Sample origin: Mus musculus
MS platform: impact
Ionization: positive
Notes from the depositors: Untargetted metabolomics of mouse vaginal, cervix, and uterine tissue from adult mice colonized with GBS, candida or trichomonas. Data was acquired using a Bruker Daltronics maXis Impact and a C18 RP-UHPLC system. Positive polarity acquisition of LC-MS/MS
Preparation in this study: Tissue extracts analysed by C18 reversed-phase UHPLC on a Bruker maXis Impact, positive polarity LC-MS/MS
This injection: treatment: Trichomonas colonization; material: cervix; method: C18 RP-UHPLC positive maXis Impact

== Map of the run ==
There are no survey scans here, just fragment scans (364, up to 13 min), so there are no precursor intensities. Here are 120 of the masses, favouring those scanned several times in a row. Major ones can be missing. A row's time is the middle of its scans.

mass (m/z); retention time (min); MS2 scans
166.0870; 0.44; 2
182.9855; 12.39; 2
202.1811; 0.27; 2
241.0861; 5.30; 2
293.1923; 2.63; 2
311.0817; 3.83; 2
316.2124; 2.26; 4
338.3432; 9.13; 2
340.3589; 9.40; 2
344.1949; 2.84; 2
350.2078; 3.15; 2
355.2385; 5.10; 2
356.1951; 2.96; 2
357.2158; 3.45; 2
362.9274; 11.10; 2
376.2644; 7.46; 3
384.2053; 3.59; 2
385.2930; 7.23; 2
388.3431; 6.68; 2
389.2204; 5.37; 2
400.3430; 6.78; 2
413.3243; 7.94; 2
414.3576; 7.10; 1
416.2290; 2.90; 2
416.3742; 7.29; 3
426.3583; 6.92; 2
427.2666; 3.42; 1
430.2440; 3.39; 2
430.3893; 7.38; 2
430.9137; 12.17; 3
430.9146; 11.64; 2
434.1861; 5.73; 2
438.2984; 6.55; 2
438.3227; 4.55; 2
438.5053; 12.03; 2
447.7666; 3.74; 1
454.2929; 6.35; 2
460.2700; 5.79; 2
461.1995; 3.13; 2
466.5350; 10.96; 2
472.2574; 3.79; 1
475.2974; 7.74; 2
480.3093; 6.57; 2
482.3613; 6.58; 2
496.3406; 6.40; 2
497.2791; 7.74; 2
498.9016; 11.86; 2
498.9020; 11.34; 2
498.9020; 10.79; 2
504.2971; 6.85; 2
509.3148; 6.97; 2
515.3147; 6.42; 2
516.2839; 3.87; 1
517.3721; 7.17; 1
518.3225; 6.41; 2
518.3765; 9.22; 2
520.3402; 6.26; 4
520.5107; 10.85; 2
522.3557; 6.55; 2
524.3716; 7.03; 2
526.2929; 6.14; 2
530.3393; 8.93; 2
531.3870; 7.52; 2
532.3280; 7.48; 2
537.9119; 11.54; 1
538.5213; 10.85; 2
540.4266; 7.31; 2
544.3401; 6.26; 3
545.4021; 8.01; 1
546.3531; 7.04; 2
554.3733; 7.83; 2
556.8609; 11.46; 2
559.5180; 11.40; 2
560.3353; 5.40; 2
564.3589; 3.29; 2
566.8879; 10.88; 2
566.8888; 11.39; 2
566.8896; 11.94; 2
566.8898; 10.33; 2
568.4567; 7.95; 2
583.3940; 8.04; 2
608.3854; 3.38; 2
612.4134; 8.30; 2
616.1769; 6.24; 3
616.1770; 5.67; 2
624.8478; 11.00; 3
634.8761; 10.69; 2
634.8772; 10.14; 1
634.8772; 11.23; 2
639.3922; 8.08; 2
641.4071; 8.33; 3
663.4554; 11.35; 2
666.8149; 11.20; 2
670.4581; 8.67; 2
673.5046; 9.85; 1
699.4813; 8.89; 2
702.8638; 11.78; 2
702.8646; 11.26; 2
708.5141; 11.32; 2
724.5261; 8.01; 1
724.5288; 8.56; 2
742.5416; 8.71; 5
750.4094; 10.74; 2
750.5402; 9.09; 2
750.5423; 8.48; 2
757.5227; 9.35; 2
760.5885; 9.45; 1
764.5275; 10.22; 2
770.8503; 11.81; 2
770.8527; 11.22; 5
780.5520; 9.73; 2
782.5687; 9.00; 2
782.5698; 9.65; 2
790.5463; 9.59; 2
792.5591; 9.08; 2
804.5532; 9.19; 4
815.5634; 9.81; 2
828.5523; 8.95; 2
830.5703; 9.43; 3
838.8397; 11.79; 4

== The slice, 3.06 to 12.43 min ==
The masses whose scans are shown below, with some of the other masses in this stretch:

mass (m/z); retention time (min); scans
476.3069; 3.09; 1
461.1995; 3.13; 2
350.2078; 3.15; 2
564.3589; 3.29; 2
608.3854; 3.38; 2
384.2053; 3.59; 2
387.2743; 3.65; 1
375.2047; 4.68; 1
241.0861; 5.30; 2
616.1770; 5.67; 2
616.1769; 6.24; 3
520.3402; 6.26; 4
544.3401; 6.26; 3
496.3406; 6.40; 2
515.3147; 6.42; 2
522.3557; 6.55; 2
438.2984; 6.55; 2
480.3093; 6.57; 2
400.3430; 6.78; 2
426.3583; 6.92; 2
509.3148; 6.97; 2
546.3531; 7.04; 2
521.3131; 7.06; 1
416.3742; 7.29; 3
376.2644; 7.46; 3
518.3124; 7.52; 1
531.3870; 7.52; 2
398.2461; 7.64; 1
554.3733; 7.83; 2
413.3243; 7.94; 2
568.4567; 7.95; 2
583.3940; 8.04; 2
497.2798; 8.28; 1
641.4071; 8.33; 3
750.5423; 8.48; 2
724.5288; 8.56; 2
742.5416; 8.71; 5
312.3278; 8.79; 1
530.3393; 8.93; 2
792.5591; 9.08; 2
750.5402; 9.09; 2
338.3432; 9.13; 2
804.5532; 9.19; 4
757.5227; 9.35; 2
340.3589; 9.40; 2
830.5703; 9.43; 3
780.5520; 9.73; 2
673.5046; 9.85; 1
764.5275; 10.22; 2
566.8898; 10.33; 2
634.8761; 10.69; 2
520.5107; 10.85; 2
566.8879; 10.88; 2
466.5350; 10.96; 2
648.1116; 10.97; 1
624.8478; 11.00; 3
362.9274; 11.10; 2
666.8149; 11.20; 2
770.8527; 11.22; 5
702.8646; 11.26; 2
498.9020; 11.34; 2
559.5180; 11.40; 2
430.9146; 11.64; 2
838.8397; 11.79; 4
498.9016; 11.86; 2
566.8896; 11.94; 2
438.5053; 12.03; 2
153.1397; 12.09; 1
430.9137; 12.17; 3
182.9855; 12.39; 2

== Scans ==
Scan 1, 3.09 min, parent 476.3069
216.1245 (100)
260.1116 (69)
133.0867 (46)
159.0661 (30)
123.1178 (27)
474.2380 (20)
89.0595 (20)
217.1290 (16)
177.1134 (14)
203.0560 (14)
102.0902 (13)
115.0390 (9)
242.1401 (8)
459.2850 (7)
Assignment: Ion formula C20H46NO11+; adduct and structure open. (p = 0.93). Class: Organooxygen compounds.
Peak assignments: 89.0595 = C4H9O2+; 115.0390 = C5H7O3+; 123.1178 = C9H15+; 133.0867 = C6H13O3+; 159.0661 = C7H11O4+; 177.1134 = C8H17O4+; 203.0560 = C8H11O6+; 216.1245 = C10H18NO4+; 242.1401 = C12H20NO4+

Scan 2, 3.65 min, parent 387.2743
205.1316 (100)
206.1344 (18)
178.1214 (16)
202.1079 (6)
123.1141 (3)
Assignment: Ion formula C20H36N4NaO2+; adduct and structure open. (p = 0.98).
Peak assignments: 178.1214 = C9H17NNaO+; 205.1316 = C10H18N2NaO+

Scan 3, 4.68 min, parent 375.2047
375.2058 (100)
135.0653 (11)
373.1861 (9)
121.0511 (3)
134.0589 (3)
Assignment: Ion formula C22H28N2NaO2+; adduct and structure open. Another ion of the same compound would help confirm this. (p = 0.93).
Peak assignments: 134.0589 = C6H9NNaO+; 375.2058 = C22H28N2NaO2+ (precursor)

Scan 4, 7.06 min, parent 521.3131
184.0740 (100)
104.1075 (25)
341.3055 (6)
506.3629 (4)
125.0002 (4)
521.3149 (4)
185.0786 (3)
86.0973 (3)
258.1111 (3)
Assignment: Small ions: 104.1075 C5H14NO+. Possible markers: 104.1075 (choline). Candidate ion formulas, none certain: C26H47N2NaO5P+, score 0.13.

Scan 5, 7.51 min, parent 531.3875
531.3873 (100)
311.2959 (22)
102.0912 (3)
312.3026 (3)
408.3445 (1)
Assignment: Tentative composition C27H56NaO8+. (p = 0.73). Class: Organooxygen compounds. Another ion of the same compound would help confirm this.
Peak assignments: 311.2959 = C20H39O2+; 531.3873 = C27H56NaO8+ (precursor)

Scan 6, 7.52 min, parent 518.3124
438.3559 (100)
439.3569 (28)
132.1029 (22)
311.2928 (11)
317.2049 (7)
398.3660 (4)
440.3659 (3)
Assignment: C24H49NNaO7S+; most likely C24H49NO7S as [M+Na]+. No structure assigned. (p = 0.89).
Peak assignments: 132.1029 = C6H14NO2+; 438.3559 = C24H49NNaO4+ loss of SO3
Chance of each structure for C24H49NO7S [M+Na]+: CCCCCCCCCCCCCCCCCC(=O)OCCN(CCO)CCOS(=O)(=O)O (in silico) 0.21; something else 0.79

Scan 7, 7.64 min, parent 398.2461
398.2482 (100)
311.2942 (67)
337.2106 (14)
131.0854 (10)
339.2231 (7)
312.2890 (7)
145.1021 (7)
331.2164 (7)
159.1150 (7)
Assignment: Ion formula C26H33NNaO+; adduct and structure open. Another ion of the same compound would help confirm this.

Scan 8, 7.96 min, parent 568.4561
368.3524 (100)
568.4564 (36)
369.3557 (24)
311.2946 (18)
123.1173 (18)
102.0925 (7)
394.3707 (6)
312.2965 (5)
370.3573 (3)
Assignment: C33H62NO6+; most likely C33H61NO6 as [M+H]+. No structure assigned. (p = 0.84).
Peak assignments: 102.0925 = C5H12NO+; 123.1173 = C9H15+; 311.2946 = C20H39O2+; 368.3524 = C23H46NO2+; 394.3707 = C25H48NO2+; 568.4564 = C33H62NO6+ (precursor)
Chance of each structure for C33H61NO6 [M+H]+: CCCCCCCCCCCCCCCCCC(=O)OCCN1C(C)(C)CC(OC(=O)CCC(=O)O)CC1(C)C (in silico) 0.21; something else 0.79

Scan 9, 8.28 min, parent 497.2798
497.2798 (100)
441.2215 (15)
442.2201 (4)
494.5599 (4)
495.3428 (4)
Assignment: Ion formula C28H43NaO4P+; adduct and structure open. Another ion of the same compound would help confirm this.

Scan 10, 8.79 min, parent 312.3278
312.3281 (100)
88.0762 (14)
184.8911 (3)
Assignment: Ion formula C20H42NO+; adduct and structure open. (p = 0.93).
Peak assignments: 88.0762 = C4H10NO+; 312.3281 = C20H42NO+ (precursor)

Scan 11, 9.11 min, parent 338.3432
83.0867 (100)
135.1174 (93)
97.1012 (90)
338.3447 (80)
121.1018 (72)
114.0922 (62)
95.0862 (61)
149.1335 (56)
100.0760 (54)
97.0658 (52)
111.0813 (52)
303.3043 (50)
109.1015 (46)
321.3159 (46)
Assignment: C22H44NO+; most likely C22H43NO as [M+H]+. No structure assigned. (p = 0.96). Class: Fatty Acyls.
Peak assignments: 83.0867 = C6H11+; 95.0862 = C7H11+; 97.0658 = C6H9O+; 97.1012 = C7H13+; 100.0760 = C5H10NO+; 109.1015 = C8H13+; 111.0813 = C7H11O+; 114.0922 = C6H12NO+; 121.1018 = C9H13+; 135.1174 = C10H15+; 149.1335 = C11H17+; 321.3159 = C22H41O+ loss of NH3; 338.3447 = C22H44NO+ (precursor)

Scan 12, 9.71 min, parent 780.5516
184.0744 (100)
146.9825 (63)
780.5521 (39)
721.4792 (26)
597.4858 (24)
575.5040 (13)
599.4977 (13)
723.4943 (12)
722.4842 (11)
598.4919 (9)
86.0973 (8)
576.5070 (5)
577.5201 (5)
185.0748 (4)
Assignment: Tentative composition C42H80NNaO8P+. (p = 0.62). Class: Glycerophospholipids.
Peak assignments: 86.0973 = C5H12N+; 146.9825 = C2H5NaO4P+; 721.4792 = C39H71NaO8P+ loss of C3H9N; 723.4943 = C39H73NaO8P+ loss of C3H7N; 780.5521 = C42H80NNaO8P+ (precursor)

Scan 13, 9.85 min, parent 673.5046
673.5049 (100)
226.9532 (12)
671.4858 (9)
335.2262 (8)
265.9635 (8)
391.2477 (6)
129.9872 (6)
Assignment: Tentative composition C39H70NaO7+. This scan alone may not settle the call.

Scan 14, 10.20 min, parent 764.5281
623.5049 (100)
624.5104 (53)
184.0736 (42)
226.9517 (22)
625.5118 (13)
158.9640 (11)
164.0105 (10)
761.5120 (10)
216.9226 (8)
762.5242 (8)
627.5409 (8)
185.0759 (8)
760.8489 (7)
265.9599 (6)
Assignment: Ion formula C43H75NO8P+; adduct and structure open.

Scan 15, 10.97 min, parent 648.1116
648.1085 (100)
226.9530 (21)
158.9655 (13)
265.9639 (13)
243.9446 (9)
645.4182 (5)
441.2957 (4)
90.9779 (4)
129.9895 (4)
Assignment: Likely inorganic or metal-containing ion. (p = 0.80)

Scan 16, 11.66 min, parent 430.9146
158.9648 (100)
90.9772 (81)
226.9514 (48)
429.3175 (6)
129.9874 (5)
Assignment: Likely salt cluster ion. (p = 0.84)

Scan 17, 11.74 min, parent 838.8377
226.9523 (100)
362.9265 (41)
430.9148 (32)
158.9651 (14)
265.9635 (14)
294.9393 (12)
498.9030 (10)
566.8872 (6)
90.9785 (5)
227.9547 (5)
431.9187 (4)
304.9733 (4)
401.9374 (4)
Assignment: Likely salt cluster ion. (p = 0.89)

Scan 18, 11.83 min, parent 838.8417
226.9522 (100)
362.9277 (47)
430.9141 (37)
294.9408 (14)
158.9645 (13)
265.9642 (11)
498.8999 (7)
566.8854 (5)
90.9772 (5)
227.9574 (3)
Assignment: Likely salt cluster ion. (p = 0.89)

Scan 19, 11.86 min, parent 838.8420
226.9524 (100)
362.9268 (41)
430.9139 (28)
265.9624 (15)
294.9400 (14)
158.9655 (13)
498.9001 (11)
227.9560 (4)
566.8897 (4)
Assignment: Likely salt cluster ion. (p = 0.89)

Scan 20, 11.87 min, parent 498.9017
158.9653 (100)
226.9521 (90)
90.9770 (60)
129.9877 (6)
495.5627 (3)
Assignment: Likely salt cluster ion. (p = 0.96)

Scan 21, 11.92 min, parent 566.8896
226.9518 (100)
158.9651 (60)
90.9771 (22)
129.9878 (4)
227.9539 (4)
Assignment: Likely salt cluster ion. (p = 0.80)

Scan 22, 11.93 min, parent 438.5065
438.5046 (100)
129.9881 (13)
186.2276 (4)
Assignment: Tentative composition C30H64N+. This scan alone may not settle the call.

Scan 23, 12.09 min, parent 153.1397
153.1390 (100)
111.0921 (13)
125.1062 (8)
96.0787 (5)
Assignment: Tentative composition C9H17N2+. This scan alone may not settle the call. (p = 0.86).
Peak assignments: 111.0921 = C6H11N2+ loss of C3H6; 153.1390 = C9H17N2+ (precursor)

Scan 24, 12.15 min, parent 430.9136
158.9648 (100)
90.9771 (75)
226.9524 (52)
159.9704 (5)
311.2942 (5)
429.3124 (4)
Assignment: Likely salt cluster ion. (p = 0.80)

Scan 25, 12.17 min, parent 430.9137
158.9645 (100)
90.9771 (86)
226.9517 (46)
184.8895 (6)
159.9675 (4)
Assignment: Likely salt cluster ion. (p = 0.80)

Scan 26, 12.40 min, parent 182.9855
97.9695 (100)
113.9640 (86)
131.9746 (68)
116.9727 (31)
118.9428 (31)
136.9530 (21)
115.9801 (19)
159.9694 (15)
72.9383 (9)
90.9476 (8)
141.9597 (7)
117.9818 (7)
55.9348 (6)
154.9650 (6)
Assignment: Likely inorganic or metal-containing ion. (p = 0.80)

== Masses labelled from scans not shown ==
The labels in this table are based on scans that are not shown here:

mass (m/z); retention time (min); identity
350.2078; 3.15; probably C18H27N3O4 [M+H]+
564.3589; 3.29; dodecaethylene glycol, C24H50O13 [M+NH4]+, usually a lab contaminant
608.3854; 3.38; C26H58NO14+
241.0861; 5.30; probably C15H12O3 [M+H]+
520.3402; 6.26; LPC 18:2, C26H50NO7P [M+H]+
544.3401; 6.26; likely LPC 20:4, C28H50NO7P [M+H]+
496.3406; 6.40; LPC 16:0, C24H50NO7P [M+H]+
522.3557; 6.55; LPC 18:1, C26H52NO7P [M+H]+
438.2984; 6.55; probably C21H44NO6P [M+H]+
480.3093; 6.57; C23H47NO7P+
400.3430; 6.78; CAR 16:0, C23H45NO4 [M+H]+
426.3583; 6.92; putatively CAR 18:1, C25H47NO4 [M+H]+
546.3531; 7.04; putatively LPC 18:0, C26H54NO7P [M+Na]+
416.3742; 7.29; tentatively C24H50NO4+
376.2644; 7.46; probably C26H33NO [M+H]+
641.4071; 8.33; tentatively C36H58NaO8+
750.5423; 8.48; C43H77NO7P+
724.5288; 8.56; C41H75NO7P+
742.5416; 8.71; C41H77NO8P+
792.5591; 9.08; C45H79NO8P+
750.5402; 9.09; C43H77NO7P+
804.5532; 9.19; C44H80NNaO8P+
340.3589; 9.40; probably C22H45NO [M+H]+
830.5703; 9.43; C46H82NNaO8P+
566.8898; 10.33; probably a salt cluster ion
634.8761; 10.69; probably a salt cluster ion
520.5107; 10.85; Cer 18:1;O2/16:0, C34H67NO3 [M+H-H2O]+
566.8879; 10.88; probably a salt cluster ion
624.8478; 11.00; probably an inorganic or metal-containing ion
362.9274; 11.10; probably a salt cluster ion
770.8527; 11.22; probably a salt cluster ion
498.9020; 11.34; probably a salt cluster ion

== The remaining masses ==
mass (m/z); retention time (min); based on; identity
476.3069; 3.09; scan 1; C20H46NO11+
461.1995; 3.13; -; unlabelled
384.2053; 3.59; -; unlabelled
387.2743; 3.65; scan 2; C20H36N4NaO2+
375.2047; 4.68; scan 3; probably C22H28N2NaO2+
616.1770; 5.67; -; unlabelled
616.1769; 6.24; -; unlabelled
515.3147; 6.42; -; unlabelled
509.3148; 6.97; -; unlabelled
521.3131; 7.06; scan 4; unlabelled
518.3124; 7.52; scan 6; probably C24H49NO7S [M+Na]+
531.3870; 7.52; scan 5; tentatively C27H56NaO8+
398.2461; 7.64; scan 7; probably C26H33NNaO+
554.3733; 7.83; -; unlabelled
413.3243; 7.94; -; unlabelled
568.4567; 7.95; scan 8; probably C33H61NO6 [M+H]+
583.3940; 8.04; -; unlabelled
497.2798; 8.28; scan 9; probably C28H43NaO4P+
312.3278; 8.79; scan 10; C20H42NO+
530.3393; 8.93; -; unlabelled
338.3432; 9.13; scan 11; probably C22H43NO [M+H]+
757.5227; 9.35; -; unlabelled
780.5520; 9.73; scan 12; tentatively C42H80NNaO8P+
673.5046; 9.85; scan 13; tentatively C39H70NaO7+
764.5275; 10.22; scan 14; probably C43H75NO8P+
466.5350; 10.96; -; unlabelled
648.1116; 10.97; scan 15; probably an inorganic or metal-containing ion
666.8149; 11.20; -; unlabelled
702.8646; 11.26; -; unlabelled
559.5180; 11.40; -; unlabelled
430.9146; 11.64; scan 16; probably a salt cluster ion
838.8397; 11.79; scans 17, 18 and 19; probably a salt cluster ion
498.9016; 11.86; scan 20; probably a salt cluster ion
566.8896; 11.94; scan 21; probably a salt cluster ion
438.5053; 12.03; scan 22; tentatively C30H64N+
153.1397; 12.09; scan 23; tentatively C9H17N2+
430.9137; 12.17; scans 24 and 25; probably a salt cluster ion
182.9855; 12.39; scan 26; probably an inorganic or metal-containing ion